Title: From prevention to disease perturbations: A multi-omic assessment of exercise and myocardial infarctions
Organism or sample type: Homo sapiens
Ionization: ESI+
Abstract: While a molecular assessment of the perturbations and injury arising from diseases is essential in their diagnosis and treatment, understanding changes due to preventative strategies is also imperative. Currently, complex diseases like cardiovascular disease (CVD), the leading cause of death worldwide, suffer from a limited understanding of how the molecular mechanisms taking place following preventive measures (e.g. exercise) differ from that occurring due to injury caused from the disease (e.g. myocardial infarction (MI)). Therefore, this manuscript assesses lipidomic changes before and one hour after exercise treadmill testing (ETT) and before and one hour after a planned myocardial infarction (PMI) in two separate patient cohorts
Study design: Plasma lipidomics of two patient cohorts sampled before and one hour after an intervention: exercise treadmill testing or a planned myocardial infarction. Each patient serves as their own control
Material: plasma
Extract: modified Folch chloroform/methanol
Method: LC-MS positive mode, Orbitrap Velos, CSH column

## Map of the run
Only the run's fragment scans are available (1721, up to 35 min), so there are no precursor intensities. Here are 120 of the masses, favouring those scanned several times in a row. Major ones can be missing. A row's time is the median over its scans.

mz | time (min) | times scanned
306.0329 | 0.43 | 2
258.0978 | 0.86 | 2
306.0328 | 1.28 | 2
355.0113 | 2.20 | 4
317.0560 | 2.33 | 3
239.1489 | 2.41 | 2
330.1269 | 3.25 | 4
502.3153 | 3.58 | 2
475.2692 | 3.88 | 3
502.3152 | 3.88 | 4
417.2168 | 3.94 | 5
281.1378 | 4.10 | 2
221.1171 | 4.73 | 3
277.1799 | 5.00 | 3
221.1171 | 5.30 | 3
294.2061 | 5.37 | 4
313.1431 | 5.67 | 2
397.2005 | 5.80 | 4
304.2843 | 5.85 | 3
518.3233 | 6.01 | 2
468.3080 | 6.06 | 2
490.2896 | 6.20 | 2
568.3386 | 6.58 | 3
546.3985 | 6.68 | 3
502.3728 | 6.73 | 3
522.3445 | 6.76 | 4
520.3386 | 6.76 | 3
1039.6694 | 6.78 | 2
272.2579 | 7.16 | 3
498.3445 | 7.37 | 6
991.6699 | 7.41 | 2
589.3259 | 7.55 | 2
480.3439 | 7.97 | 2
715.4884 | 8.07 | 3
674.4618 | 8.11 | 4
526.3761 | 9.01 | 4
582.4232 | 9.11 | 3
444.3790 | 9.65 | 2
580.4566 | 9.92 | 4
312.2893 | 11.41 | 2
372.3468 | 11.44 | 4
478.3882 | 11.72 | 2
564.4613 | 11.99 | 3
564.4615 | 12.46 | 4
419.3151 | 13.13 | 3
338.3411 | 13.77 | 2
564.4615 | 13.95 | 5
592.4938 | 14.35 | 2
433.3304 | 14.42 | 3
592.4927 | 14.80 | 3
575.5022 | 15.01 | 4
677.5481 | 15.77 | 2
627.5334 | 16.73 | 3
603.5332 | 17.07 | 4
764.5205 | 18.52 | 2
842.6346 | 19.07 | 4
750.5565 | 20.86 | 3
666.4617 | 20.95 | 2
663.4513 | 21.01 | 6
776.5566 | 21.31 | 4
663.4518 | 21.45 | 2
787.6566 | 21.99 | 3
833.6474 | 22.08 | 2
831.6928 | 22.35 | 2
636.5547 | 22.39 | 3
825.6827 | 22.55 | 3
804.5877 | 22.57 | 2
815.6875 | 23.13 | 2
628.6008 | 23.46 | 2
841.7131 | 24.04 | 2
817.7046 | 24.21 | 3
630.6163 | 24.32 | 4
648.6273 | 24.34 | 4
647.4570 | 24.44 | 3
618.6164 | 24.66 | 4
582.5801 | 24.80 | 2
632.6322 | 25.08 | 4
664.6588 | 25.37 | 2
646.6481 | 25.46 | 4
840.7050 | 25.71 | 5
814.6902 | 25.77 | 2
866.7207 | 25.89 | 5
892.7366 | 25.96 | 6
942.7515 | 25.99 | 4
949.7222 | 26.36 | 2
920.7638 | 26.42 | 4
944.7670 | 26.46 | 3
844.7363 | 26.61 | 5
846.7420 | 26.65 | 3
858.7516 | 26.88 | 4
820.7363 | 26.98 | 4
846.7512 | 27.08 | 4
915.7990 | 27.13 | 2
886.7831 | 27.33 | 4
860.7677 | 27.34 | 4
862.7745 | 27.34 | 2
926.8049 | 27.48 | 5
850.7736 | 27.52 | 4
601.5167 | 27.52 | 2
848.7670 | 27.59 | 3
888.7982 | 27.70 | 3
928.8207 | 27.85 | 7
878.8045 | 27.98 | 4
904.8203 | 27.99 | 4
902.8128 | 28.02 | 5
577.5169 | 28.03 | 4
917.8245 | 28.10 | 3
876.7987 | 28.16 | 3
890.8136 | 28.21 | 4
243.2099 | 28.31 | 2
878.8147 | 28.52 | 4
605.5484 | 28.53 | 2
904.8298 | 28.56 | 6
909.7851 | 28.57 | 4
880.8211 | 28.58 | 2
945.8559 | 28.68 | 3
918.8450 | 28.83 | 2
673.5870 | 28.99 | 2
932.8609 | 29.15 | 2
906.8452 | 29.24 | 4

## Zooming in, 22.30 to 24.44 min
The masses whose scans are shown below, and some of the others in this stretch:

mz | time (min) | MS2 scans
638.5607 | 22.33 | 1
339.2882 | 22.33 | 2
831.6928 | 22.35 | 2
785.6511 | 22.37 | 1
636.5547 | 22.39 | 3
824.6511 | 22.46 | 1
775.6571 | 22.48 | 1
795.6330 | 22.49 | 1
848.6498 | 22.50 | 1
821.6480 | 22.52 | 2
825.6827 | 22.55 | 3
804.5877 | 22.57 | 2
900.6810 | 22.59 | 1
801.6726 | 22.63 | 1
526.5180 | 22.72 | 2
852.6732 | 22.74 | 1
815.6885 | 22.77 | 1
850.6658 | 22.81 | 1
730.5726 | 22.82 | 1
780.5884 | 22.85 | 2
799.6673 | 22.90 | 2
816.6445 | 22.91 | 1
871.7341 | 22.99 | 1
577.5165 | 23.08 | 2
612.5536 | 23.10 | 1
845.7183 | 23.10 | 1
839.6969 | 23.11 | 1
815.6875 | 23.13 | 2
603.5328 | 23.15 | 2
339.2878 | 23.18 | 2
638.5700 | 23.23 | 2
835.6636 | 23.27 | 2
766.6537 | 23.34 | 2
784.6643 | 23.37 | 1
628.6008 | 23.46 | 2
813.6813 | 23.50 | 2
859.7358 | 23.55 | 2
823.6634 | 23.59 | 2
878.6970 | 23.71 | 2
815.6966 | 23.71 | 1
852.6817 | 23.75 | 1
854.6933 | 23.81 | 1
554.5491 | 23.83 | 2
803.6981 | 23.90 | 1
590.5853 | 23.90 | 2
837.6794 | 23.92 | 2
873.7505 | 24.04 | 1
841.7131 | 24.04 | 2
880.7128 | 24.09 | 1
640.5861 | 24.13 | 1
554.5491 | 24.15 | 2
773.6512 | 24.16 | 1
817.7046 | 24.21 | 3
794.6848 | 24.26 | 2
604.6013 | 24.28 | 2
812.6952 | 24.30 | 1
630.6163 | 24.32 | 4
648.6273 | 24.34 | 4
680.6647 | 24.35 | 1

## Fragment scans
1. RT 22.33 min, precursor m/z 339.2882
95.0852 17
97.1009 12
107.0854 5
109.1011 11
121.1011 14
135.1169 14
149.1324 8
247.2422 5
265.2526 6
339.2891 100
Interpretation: Composition C21H39O3+; not identified further.
Assigned peaks:
- 95.0852 C7H11+
- 97.1009 C7H13+
- 107.0854 C8H11+
- 109.1011 C8H13+
- 121.1011 C9H13+
- 135.1169 C10H15+
- 149.1324 C11H17+
- 247.2422 C18H31+
- 265.2526 C18H33O+
- 339.2891 precursor

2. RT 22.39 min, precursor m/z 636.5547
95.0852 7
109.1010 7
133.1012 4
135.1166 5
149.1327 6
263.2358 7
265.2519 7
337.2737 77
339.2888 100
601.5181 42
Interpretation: The fragments point to diacylglycerol: DG 18:1_18:2, C39H70O5, [M+NH4]+. Chain lengths come from the fragments; sn-positions and double-bond positions are open.
Assigned peaks:
- 95.0852 C7H11+
- 109.1010 C8H13+
- 133.1012 C10H13+
- 135.1166 C10H15+
- 149.1327 C11H17+
- 263.2358 C18H31O+
- 265.2519 C18H33O+
- 337.2737 C21H37O3+
- 339.2888 C21H39O3+
- 601.5181 C39H69O4+

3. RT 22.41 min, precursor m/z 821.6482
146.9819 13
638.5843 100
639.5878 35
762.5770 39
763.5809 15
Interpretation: C46H91N2NaO6P+; most likely C46H91N2O6P as [M+Na]+. No structure assigned. Class: Sphingolipids.
Assigned peaks:
- 146.9819 C2H5NaO4P+
- 762.5770 C43H82NNaO6P+

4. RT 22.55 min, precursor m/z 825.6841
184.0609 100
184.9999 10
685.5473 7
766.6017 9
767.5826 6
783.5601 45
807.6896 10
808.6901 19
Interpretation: Composition C48H94N2O6P+; not identified further. This scan alone may not settle the call.

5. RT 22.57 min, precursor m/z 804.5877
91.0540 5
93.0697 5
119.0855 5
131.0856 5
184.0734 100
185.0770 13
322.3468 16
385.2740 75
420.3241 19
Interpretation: Composition C47H83NO7P+; not identified further. Class: Glycerophospholipids.
Assigned peaks:
- 91.0540 C7H7+
- 93.0697 C7H9+
- 119.0855 C9H11+
- 131.0856 C10H11+
- 184.0734 C5H15NO4P+
- 322.3468 C22H44N+
- 385.2740 C25H37O3+

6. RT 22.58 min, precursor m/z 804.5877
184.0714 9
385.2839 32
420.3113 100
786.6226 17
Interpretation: Composition C47H83NO7P+; not identified further. Class: Glycerophospholipids. This scan alone may not settle the call.
Assigned peaks:
- 420.3113 C25H42NO4+

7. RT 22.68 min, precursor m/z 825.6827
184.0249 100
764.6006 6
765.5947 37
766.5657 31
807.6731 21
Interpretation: Composition C48H94N2O6P+; not identified further. This scan alone may not settle the call.

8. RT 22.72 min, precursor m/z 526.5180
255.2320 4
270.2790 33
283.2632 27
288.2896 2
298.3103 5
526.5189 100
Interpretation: Composition C33H68NO3+; not identified further. This scan alone may not settle the call.
Assigned peaks:
- 255.2320 C16H31O2+
- 270.2790 C17H36NO+
- 283.2632 C18H35O2+
- 288.2896 C17H38NO2+
- 298.3103 C19H40NO+
- 526.5189 precursor

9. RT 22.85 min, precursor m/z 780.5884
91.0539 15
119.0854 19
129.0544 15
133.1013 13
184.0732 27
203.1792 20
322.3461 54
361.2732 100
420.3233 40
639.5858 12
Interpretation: Composition C45H83NO7P+; not identified further. Class: Glycerophospholipids.
Assigned peaks:
- 91.0539 C7H7+
- 119.0854 C9H11+
- 129.0544 C6H9O3+
- 133.1013 C10H13+
- 184.0732 C5H15NO4P+
- 203.1792 C15H23+
- 322.3461 C22H44N+
- 361.2732 C23H37O3+
- 420.3233 C22H47NO4P+

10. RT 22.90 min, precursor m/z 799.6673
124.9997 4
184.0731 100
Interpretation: Lipid SM 41:2;O2 (C46H91N2O6P, [M+H]+); chains and positions are not fixed.
Assigned peaks:
- 124.9997 C2H6O4P+
- 184.0731 C5H15NO4P+

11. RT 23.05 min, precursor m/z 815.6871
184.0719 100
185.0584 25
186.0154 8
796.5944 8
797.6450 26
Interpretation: Best ion formula, uncertain: C47H94N2O6P+. The selected precursor is its M+2 isotope peak.

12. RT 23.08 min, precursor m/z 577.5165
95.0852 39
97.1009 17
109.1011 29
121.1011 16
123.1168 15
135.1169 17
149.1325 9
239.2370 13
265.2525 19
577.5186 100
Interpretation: Composition C37H69O4+; not identified further. Class: Glycerolipids.
Assigned peaks:
- 95.0852 C7H11+
- 97.1009 C7H13+
- 109.1011 C8H13+
- 121.1011 C9H13+
- 123.1168 C9H15+
- 135.1169 C10H15+
- 149.1325 C11H17+
- 239.2370 C16H31O+
- 265.2525 C18H33O+
- 577.5186 precursor

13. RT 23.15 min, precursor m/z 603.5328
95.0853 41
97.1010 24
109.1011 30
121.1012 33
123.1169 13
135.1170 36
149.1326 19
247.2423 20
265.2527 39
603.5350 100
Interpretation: C39H71O4+; most likely C39H72O5 as [M+H-H2O]+. No structure assigned. Class: Glycerolipids.
Assigned peaks:
- 95.0853 C7H11+
- 97.1010 C7H13+
- 109.1011 C8H13+
- 121.1012 C9H13+
- 123.1169 C9H15+
- 135.1170 C10H15+
- 149.1326 C11H17+
- 247.2423 C18H31+
- 265.2527 C18H33O+
- 603.5350 precursor

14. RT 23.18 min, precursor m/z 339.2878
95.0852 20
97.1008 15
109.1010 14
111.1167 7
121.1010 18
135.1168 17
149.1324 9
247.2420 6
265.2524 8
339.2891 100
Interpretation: C21H39O3+; most likely C21H40O4 as [M+H-H2O]+. No structure assigned.
Assigned peaks:
- 95.0852 C7H11+
- 97.1008 C7H13+
- 109.1010 C8H13+
- 111.1167 C8H15+
- 121.1010 C9H13+
- 135.1168 C10H15+
- 149.1324 C11H17+
- 247.2420 C18H31+
- 265.2524 C18H33O+
- 339.2891 precursor

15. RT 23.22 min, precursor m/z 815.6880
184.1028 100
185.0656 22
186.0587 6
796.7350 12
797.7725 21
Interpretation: Best ion formula, uncertain: C47H94N2O6P+. The selected precursor is its M+2 isotope peak.

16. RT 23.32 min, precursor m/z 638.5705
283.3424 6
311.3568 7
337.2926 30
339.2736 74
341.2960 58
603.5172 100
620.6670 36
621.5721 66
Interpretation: Best ion formula, uncertain: C39H76NO5+. This scan alone may not settle the call.

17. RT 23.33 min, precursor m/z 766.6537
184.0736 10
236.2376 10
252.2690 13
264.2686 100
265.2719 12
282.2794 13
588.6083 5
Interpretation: C46H88NO7+; most likely C46H89NO8 as [M+H-H2O]+. No structure assigned.
Assigned peaks:
- 236.2376 C16H30N+
- 252.2690 C17H34N+
- 264.2686 C18H34N+
- 282.2794 C18H36NO+
- 588.6083 C40H78NO+

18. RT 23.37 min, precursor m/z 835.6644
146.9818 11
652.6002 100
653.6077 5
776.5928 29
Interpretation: C47H93N2NaO6P+; most likely C47H93N2O6P as [M+Na]+. No structure assigned. Class: Sphingolipids.
Assigned peaks:
- 146.9818 C2H5NaO4P+
- 776.5928 C44H84NNaO6P+

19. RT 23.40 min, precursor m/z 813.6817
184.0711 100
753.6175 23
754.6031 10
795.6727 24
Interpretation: Composition C47H94N2O6P+; not identified further. Much of the strong signal is not assigned to this ion.

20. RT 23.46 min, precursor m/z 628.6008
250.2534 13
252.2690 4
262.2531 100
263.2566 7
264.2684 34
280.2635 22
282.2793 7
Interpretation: ceramide; Cer 42:3;O2; C42H79NO3; [M+H-H2O]+. Sum composition; the individual chains are not resolved.
Assigned peaks:
- 250.2534 C17H32N+
- 252.2690 C17H34N+
- 262.2531 C18H32N+
- 264.2684 C18H34N+
- 280.2635 C18H34NO+
- 282.2793 C18H36NO+

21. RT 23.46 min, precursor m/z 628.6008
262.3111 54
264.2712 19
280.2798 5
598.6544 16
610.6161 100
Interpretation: Composition C42H78NO2+; not identified further. This scan alone may not settle the call. Much of the strong signal is not assigned to this ion.

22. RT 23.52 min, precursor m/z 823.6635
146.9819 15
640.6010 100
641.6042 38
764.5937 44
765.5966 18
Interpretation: C46H93N2NaO6P+; most likely C46H93N2O6P as [M+Na]+. No structure assigned. Class: Sphingolipids.
Assigned peaks:
- 146.9819 C2H5NaO4P+
- 764.5937 C43H84NNaO6P+

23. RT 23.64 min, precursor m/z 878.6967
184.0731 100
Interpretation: Level 3: PC O-44:5 | C52H96NO7P | [M+H]+.
Assigned peaks:
- 184.0731 C5H15NO4P+

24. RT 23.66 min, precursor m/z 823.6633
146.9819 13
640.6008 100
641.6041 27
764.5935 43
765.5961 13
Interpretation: C46H93N2NaO6P+; most likely C46H93N2O6P as [M+Na]+. No structure assigned. Class: Sphingolipids.
Assigned peaks:
- 146.9819 C2H5NaO4P+
- 764.5935 C43H84NNaO6P+

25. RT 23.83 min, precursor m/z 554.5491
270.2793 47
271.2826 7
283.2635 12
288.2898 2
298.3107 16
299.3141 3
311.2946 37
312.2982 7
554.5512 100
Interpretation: Composition C35H72NO3+; not identified further.
Assigned peaks:
- 270.2793 C17H36NO+
- 283.2635 C18H35O2+
- 288.2898 C17H38NO2+
- 298.3107 C19H40NO+
- 311.2946 C20H39O2+
- 554.5512 precursor

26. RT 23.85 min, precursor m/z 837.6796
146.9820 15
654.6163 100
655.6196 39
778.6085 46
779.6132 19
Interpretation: C47H95N2NaO6P+; most likely C47H95N2O6P as [M+Na]+. No structure assigned. Class: Sphingolipids.
Assigned peaks:
- 146.9820 C2H5NaO4P+
- 778.6085 C44H86NNaO6P+

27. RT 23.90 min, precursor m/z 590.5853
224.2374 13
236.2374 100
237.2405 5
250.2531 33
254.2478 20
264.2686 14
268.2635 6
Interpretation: Composition C39H76NO2+; not identified further. Class: Sphingolipids.
Assigned peaks:
- 224.2374 C15H30N+
- 236.2374 C16H30N+
- 250.2531 C17H32N+
- 254.2478 C16H32NO+
- 264.2686 C18H34N+
- 268.2635 C17H34NO+

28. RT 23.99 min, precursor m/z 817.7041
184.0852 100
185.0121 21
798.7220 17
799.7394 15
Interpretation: Best ion formula, uncertain: C47H96N2O6P+. The selected precursor is its M+2 isotope peak.

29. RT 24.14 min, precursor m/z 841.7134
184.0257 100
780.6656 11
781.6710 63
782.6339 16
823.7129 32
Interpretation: Best ion formula, uncertain: C49H98N2O6P+. This scan alone may not settle the call.

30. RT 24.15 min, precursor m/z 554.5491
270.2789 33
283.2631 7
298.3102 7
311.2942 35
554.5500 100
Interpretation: Best ion formula, uncertain: C35H72NO3+. This scan alone may not settle the call.
Assigned peaks:
- 270.2789 C17H36NO+
- 283.2631 C18H35O2+
- 298.3102 C19H40NO+
- 311.2942 C20H39O2+
- 554.5500 precursor

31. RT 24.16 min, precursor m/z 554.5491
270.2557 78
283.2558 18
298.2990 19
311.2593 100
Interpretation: Best ion formula, uncertain: C35H72NO3+.

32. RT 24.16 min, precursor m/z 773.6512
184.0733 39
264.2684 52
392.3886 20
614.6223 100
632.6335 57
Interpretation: Composition C44H90N2O6P+; not identified further. Class: Organic phosphoric acids and derivatives.
Assigned peaks:
- 184.0733 C5H15NO4P+
- 264.2684 C18H34N+
- 392.3886 C26H50NO+
- 614.6223 C42H80NO+
- 632.6335 C42H82NO2+

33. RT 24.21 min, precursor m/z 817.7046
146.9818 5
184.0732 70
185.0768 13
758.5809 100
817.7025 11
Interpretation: Best ion formula, uncertain: C47H96N2O6P+. The selected precursor is its M+2 isotope peak.

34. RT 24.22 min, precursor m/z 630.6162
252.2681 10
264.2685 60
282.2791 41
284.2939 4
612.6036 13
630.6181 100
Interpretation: Lipid: Cer 18:1;O2/24:1 (C42H81NO3, [M+H-H2O]+).
Assigned peaks:
- 252.2681 C17H34N+
- 264.2685 C18H34N+
- 282.2791 C18H36NO+
- 284.2939 C18H38NO+
- 630.6181 precursor

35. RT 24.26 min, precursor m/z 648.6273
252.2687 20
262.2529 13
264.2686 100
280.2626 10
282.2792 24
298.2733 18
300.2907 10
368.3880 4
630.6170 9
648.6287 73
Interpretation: Elutes with scan 34, and together they fit one molecule, C42H81NO3, as [M+H-H2O]+ there and [M+H]+ here. Lipid: Cer 18:1;O2/24:1 (C42H81NO3, [M+H]+).
Assigned peaks:
- 252.2687 C17H34N+
- 262.2529 C18H32N+
- 264.2686 C18H34N+
- 280.2626 C18H34NO+
- 282.2792 C18H36NO+
- 298.2733 C18H36NO2+
- 300.2907 C18H38NO2+
- 368.3880 C24H50NO+
- 630.6170 C42H80NO2+
- 648.6287 precursor

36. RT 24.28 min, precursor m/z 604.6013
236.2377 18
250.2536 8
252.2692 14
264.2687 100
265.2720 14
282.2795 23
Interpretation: Level 3: Cer 18:1;O2/22:0 | C40H79NO3 | [M+H-H2O]+.
Assigned peaks:
- 236.2377 C16H30N+
- 250.2536 C17H32N+
- 252.2692 C17H34N+
- 264.2687 C18H34N+
- 282.2795 C18H36NO+

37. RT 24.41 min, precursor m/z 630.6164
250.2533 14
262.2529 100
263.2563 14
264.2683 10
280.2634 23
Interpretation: Composition C42H80NO2+; not identified further. Class: Fatty Acyls.
Assigned peaks:
- 250.2533 C17H32N+
- 262.2529 C18H32N+
- 264.2683 C18H34N+
- 280.2634 C18H34NO+

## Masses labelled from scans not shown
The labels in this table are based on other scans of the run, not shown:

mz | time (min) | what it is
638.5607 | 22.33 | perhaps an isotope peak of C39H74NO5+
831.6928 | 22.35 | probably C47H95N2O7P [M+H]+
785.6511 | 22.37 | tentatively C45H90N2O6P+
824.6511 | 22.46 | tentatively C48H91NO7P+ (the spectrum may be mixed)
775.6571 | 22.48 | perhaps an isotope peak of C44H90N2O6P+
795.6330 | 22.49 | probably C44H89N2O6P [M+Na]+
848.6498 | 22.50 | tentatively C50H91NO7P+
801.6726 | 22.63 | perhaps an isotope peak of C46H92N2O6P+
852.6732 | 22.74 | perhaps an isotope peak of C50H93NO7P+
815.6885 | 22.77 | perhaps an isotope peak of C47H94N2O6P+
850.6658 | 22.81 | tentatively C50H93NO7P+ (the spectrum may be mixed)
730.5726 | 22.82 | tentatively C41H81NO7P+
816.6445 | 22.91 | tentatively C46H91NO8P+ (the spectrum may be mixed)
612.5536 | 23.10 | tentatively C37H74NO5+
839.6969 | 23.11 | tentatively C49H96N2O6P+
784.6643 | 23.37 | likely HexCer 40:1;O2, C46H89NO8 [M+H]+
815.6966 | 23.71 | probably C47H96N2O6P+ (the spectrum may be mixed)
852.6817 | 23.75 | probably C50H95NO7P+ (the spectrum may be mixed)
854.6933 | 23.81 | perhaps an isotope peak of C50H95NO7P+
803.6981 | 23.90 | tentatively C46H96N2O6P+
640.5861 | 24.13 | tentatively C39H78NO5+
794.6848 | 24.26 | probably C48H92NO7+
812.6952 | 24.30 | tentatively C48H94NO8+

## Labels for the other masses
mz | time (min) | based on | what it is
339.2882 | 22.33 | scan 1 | C21H39O3+
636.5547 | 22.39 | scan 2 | DG 18:1_18:2, C39H70O5 [M+NH4]+
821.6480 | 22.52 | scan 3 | probably C46H91N2O6P [M+Na]+
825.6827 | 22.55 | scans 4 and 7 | probably C48H94N2O6P+
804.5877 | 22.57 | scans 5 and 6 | C47H83NO7P+
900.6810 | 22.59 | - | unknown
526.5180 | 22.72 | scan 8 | probably C33H68NO3+
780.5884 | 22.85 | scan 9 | C45H83NO7P+
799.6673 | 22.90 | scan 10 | SM 41:2;O2, C46H91N2O6P [M+H]+
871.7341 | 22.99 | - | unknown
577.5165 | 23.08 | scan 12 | C37H69O4+
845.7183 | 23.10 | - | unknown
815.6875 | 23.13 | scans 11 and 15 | perhaps an isotope peak of C47H94N2O6P+
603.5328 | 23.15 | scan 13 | probably C39H72O5 [M+H-H2O]+
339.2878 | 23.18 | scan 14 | probably C21H40O4 [M+H-H2O]+
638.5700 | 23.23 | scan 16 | tentatively C39H76NO5+
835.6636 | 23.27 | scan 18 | probably C47H93N2O6P [M+Na]+
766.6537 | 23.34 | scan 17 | probably C46H89NO8 [M+H-H2O]+
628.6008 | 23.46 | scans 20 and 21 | Cer 42:3;O2, C42H79NO3 [M+H-H2O]+
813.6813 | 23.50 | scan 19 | probably C47H94N2O6P+ (the spectrum may be mixed)
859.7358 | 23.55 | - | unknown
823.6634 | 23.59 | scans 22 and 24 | probably C46H93N2O6P [M+Na]+
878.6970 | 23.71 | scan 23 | PC O-44:5, C52H96NO7P [M+H]+
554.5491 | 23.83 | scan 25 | C35H72NO3+
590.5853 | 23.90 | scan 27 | C39H76NO2+
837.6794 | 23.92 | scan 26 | probably C47H95N2O6P [M+Na]+
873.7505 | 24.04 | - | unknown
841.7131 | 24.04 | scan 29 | tentatively C49H98N2O6P+
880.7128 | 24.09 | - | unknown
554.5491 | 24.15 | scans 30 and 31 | tentatively C35H72NO3+
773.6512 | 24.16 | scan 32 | C44H90N2O6P+
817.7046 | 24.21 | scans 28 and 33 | perhaps an isotope peak of C47H96N2O6P+
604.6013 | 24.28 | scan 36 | Cer 18:1;O2/22:0, C40H79NO3 [M+H-H2O]+
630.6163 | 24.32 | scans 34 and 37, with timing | probably [M+H-H2O]+ of the molecule that gives 648.6273 (Cer 18:1;O2/24:1)
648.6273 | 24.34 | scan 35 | Cer 18:1;O2/24:1, C42H81NO3 [M+H]+
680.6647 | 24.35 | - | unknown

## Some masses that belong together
- At 24.34 min, 2 masses probably come from one molecule, Cer 18:1;O2/24:1 (C42H81NO3): 648.6273 [M+H]+ and 630.6163 [M+H-H2O]+.